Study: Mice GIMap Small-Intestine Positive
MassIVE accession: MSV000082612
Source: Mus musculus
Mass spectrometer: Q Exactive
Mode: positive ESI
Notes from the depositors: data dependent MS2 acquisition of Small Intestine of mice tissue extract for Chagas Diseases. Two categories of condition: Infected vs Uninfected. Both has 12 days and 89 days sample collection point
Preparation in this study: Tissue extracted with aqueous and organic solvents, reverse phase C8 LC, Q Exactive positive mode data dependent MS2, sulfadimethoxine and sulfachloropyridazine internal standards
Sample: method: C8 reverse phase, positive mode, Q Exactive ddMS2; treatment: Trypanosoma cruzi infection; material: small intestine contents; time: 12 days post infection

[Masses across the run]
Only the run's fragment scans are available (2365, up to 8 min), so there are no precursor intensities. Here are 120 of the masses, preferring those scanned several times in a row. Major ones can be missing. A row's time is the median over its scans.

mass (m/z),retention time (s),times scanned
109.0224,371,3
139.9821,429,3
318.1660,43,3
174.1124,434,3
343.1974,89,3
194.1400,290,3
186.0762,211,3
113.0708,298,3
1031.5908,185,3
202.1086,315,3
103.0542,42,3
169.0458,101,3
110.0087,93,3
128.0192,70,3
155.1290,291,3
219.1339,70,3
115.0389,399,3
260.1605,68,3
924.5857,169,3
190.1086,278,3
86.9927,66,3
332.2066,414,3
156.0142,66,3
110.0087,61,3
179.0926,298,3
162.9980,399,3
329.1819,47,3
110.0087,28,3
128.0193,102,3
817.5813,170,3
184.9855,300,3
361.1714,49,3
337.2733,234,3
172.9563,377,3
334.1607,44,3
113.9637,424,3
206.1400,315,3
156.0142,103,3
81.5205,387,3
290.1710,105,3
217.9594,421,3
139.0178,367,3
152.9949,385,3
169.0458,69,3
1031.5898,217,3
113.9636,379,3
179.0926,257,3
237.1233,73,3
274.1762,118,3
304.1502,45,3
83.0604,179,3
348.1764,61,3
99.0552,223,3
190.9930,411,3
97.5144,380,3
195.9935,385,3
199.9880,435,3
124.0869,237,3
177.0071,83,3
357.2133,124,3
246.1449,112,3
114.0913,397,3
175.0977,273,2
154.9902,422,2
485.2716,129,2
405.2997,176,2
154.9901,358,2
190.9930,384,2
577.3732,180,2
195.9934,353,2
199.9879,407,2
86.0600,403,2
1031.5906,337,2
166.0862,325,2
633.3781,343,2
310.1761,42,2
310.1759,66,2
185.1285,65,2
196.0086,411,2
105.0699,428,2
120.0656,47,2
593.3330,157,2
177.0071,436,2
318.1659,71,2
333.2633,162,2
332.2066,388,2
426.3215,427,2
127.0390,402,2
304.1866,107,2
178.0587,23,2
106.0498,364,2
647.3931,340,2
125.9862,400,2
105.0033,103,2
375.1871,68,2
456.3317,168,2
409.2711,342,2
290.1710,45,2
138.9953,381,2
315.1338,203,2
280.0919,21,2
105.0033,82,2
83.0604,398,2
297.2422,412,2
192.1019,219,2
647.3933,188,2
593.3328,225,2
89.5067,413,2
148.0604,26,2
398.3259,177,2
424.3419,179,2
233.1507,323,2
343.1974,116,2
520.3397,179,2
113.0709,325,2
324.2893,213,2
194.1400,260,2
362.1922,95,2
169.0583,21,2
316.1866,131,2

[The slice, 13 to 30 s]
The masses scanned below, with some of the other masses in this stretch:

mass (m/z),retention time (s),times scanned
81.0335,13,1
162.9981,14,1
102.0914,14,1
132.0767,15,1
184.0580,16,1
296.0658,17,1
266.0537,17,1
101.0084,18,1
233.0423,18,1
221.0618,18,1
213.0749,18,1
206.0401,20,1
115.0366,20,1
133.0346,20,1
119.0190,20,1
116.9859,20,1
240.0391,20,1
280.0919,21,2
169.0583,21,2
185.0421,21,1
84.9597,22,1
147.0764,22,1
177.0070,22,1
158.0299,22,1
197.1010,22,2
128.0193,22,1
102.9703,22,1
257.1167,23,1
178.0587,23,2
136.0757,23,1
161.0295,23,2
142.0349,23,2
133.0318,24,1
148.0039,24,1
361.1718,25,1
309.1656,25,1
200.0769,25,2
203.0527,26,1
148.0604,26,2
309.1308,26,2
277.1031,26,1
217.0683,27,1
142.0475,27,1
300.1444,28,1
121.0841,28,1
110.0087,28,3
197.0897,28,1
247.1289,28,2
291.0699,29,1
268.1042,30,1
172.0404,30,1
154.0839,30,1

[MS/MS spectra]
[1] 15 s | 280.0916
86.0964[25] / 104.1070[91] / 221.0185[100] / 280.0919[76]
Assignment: Level 2: Glycero-3-phosphocholine | C8H20NO6P | [M+Na]+ | C[N+](C)(C)CCOP(=O)([O-])OCC(O)CO. (Glycerophospholipids).
Assigned peaks:
  86.0964: C5H12N+ (loss of C3H8NaO6P)
  104.1070: C5H14NO+ choline
  221.0185: C5H11NaO6P+ (piece *CCOP(=O)([O-])OCC(O)CO)
  280.0919: C8H20NNaO6P+ precursor

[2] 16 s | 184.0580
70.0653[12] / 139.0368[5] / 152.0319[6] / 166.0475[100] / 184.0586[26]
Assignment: Likely Glutamic acid gamma methyl ester, COC(=O)CCC(N)C(=O)O (C6H11NO4, [M+Na]+). Class: Carboxylic acids and derivatives. This ion alone may not settle the call.
Assigned peaks:
  70.0653: C4H8N+ (loss of C2H3NaO4)
  139.0368: C5H8NaO3+ (loss of CH3NO)
  152.0319: C5H7NNaO3+ (loss of CH4O)
  166.0475: C6H9NNaO3+ (loss of H2O)
  184.0586: C6H11NNaO4+ precursor

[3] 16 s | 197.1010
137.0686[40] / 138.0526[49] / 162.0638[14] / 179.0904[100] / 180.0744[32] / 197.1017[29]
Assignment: Arginine, C6H14N4O2, [M+Na]+, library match (level 2). SMILES N=C(N)NCCCC(N)C(=O)O. Compound class: Carboxylic acids and derivatives.
Assigned peaks:
  137.0686: C5H10N2NaO+ (loss of CH4N2O)
  138.0526: C5H9NNaO2+ (loss of CH5N3)
  179.0904: C6H12N4NaO+ (loss of H2O)
  180.0744: C6H11N3NaO2+ (loss of NH3)
  197.1017: C6H14N4NaO2+ precursor

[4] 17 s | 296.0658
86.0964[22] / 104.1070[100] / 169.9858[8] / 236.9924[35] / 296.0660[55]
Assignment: Comes out with scan 1, and together they fit one molecule, C8H20NO6P, as [M+Na]+ there and [M+K]+ here. Likely Glycero-3-phosphocholine, C[N+](C)(C)CCOP(=O)([O-])OCC(O)CO (C8H20NO6P, [M+K]+).
Ranked candidates for C8H20NO6P [M+K]+:
  Glycero-3-phosphocholine, C[N+](C)(C)CCOP(=O)([O-])OCC(O)CO, p=78%
  not listed, p=22%
Assigned peaks:
  86.0964: C5H12N+
  104.1070: C5H14NO+ choline
  236.9924: C5H11KO6P+ (piece *CCOP(=O)([O-])OCC(O)CO)
  296.0660: C8H20KNO6P+ precursor

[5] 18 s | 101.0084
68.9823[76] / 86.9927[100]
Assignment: Reads as magnesium adduct ion (MgC2H5O3+).

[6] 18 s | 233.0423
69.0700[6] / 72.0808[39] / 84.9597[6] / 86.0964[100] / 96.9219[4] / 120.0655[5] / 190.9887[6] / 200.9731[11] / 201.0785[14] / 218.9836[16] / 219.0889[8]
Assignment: Fragments with one fitting formula: 72.0808 C4H10N+.

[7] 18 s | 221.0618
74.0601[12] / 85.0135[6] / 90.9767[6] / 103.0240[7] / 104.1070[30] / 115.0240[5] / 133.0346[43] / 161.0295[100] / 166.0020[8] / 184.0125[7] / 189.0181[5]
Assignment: Unknown.

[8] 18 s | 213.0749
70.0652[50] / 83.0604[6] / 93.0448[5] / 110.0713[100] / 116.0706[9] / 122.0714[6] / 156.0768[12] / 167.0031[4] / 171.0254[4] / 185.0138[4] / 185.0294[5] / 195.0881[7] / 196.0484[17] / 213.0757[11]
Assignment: Comes out with scan 3, and the two masses fit one molecule, C6H14N4O2, as [M+Na]+ there and [M+K]+ here. [M+K]+ of C6H14N4O2; a weak lead is Arginine, NC(N)=NCCCC(N)C(=O)O or something close to it. Class: Carboxylic acids and derivatives. This scan alone may not settle the call.
Ranked candidates for C6H14N4O2 [M+K]+:
  Arginine, NC(N)=NCCCC(N)C(=O)O, p=30%
  not listed, p=70%
Assigned peaks:
  70.0652: C4H8N+ (loss of C2H6KN3O2)
  83.0604: C4H7N2+ (loss of C2H7KN2O2)
  93.0448: C5H5N2+
  110.0713: C5H8N3+
  116.0706: C5H10NO2+ (loss of CH4KN3)
  122.0714: C6H8N3+
  156.0768: C6H10N3O2+
  196.0484: C6H11KN3O2+ (loss of NH3)
  213.0757: C6H14KN4O2+ precursor

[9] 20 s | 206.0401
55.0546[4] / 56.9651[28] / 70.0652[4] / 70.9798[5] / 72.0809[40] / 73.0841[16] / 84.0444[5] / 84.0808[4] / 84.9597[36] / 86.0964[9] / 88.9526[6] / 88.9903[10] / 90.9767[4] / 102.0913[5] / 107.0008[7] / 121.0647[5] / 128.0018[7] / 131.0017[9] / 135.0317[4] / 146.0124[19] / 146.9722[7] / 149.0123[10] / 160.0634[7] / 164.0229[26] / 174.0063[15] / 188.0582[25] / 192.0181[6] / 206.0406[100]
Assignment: Appears at about the same time as scan 2, and the two masses fit one molecule, C6H11NO4, as [M+Na]+ there and [M+2Na-H]+ here. From this scan alone: Unassigned.

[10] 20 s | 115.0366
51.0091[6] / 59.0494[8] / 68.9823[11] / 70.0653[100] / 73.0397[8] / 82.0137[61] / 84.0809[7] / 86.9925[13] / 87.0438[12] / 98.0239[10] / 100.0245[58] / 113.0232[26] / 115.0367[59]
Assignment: Fragments with one fitting formula: 73.0397 C2H5N2O+, 59.0494 C3H7O+.

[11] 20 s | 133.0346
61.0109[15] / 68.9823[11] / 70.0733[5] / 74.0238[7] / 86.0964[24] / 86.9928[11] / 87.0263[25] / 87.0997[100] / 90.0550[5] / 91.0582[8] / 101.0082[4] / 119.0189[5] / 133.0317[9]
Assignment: Losses from the precursor: C2H6O to 86.9928.

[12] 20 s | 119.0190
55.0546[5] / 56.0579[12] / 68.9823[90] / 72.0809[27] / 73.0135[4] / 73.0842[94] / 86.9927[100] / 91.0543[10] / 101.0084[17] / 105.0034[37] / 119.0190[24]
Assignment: Losses from the precursor: H2O to 101.0084, CH4O to 86.9927.

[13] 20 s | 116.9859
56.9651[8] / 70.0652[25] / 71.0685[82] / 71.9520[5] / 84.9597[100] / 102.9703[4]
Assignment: Reads as calcium adduct ion (CaC2H5O3+).

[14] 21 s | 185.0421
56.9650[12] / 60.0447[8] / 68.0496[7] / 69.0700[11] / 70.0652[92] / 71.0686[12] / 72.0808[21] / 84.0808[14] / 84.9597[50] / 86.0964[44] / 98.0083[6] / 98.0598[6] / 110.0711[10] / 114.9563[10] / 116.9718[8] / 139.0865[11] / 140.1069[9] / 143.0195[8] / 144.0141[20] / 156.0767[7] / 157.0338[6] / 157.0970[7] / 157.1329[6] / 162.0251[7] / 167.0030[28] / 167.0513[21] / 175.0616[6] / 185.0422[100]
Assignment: Unknown.

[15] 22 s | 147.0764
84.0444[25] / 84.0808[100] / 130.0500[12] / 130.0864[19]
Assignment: Composition C5H11N2O3+; not identified further.

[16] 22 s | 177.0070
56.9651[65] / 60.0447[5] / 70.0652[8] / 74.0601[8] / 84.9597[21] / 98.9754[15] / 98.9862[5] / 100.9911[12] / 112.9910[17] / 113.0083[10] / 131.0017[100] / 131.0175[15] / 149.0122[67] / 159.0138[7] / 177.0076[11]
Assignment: Reads as metal adduct ion.

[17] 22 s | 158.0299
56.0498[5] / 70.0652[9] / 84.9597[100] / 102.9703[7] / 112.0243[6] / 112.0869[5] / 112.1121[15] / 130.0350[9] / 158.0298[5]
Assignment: Unassigned.

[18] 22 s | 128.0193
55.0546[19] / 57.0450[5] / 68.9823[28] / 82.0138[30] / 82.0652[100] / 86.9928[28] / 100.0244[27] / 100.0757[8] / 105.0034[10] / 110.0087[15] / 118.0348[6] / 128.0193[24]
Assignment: Losses from the precursor: H2O to 110.0087, CO to 100.0244, CH2O2 to 82.0138.

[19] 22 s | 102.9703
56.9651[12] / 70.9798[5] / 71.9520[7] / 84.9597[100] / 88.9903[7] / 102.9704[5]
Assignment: Reads as inorganic or metal-containing ion.

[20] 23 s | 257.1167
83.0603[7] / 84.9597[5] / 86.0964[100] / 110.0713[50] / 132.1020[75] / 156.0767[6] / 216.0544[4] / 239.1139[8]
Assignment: Fragments with one fitting formula: 132.1020 C6H14NO2+, 110.0713 C5H8N3+, 86.0964 C5H12N+, 83.0603 C4H7N2+. Possible markers: 110.0713 (histidine immonium), 86.0964 (leucine or isoleucine immonium).

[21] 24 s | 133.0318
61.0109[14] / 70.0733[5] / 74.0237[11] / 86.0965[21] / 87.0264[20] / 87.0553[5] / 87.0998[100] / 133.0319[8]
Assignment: Losses from the precursor: CH2O2 to 87.0264. Fragments with one fitting formula: 87.0553 C3H7N2O+.

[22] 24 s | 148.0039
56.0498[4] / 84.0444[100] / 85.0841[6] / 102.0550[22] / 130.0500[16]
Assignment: Composition C2H7NNaO3S+; not identified further. This ion alone may not settle the call. Some main peaks are unassigned, so the spectrum may be mixed.

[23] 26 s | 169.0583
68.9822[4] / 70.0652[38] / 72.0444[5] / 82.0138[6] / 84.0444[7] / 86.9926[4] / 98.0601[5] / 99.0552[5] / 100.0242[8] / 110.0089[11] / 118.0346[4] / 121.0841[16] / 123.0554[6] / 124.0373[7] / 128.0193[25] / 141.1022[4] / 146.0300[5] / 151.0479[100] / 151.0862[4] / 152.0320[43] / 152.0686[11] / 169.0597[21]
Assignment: C5H10N2NaO3+; most likely C5H10N2O3 as [M+Na]+. No structure assigned. Class: Carboxylic acids and derivatives. This scan alone may not settle the call.
Ranked candidates for C5H10N2O3 [M+Na]+:
  Glutamine, NC(=O)CCC(N)C(=O)O, p=48%
  Isoglutamine, NC(=O)C(N)CCC(=O)O, p=4%
  not listed, p=48%
Assigned peaks:
  70.0652: C4H8N+ (loss of CH2NNaO3)
  72.0444: C3H6NO+ (loss of C2H4NNaO2)
  84.0444: C4H6NO+ (loss of CH4NNaO2)
  98.0601: C5H8NO+ (loss of H2NNaO2)
  99.0552: C4H7N2O+ (loss of CH3NaO2)
  124.0373: C4H7NNaO2+ (loss of CH3NO)
  151.0479: C5H8N2NaO2+ (loss of H2O)
  152.0320: C5H7NNaO3+ (loss of NH3)
  169.0597: C5H10N2NaO3+ precursor

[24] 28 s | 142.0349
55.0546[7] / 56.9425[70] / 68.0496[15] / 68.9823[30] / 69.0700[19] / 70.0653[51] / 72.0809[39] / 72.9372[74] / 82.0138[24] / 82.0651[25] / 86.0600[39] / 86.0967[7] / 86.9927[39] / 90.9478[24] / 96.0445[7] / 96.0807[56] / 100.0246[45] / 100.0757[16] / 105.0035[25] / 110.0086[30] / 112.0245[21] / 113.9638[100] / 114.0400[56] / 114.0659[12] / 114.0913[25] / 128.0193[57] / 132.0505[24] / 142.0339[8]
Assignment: Losses from the precursor: CO to 114.0400, CH4O to 110.0086, C2H2O to 100.0246, C2H4O2 to 82.0138.

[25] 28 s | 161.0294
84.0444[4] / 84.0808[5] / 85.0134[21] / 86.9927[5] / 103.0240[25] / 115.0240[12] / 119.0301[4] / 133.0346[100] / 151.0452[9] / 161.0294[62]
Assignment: Reads as magnesium adduct ion (MgC4H9O5+).

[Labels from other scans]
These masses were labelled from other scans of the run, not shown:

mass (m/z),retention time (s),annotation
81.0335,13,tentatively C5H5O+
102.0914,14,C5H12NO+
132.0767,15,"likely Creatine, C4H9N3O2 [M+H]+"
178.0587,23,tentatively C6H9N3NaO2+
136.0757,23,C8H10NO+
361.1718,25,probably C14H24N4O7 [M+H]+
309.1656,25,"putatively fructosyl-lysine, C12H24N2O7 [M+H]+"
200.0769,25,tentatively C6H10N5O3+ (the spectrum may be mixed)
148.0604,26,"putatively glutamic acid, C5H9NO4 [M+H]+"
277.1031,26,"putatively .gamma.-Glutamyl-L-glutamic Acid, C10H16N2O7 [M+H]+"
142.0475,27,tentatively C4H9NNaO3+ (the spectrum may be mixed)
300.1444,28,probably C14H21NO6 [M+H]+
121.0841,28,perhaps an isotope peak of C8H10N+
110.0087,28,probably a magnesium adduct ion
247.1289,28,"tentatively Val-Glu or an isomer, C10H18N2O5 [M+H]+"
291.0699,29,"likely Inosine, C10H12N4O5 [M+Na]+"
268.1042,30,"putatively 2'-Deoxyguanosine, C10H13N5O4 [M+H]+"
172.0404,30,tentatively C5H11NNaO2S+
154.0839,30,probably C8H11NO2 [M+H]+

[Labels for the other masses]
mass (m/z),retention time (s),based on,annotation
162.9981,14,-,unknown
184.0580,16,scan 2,"likely Glutamic acid gamma methyl ester, C6H11NO4 [M+Na]+"
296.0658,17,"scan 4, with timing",probably [M+K]+ of the molecule that gives 280.0919 (putatively Glycero-3-phosphocholine)
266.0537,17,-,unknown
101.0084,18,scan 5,probably a magnesium adduct ion
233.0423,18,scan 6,unknown
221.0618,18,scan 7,unknown
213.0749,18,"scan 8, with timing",probably [M+K]+ of the molecule that gives 197.1010 (putatively Arginine)
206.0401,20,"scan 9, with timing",probably [M+2Na-H]+ of the molecule that gives 184.0580 (likely Glutamic acid gamma methyl ester)
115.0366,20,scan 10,unknown
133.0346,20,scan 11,unknown
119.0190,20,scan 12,unknown
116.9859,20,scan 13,probably a calcium adduct ion
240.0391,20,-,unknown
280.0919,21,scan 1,"putatively Glycero-3-phosphocholine, C8H20NO6P [M+Na]+"
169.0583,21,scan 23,probably C5H10N2O3 [M+Na]+
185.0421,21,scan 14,unknown
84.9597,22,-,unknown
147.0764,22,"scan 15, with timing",probably [M+H]+ of the molecule that gives 169.0583 (C5H10N2O3)
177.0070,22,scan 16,probably a metal adduct ion
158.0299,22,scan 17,unknown
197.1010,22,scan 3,"putatively Arginine, C6H14N4O2 [M+Na]+"
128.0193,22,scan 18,unknown
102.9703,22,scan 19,probably an inorganic or metal-containing ion
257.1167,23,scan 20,unknown
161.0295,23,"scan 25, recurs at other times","probably a magnesium adduct ion (perhaps background, or a peak's tail)"
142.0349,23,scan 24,unknown
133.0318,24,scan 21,unknown
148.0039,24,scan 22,probably C2H7NNaO3S+ (the spectrum may be mixed)
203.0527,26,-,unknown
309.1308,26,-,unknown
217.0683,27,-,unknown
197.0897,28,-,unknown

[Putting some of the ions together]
- At 16 s, 2 masses probably come from one molecule, likely Glutamic acid gamma methyl ester (C6H11NO4): 184.0580 [M+Na]+ and 206.0401 [M+2Na-H]+.
- At 21 s, 2 masses probably come from one molecule, putatively Glycero-3-phosphocholine (C8H20NO6P): 280.0919 [M+Na]+ and 296.0658 [M+K]+.
- At 21 s, 2 masses probably come from one molecule, C5H10N2O3: 169.0583 [M+Na]+ and 147.0764 [M+H]+.
- At 22 s, 2 masses probably come from one molecule, putatively Arginine (C6H14N4O2): 197.1010 [M+Na]+ and 213.0749 [M+K]+.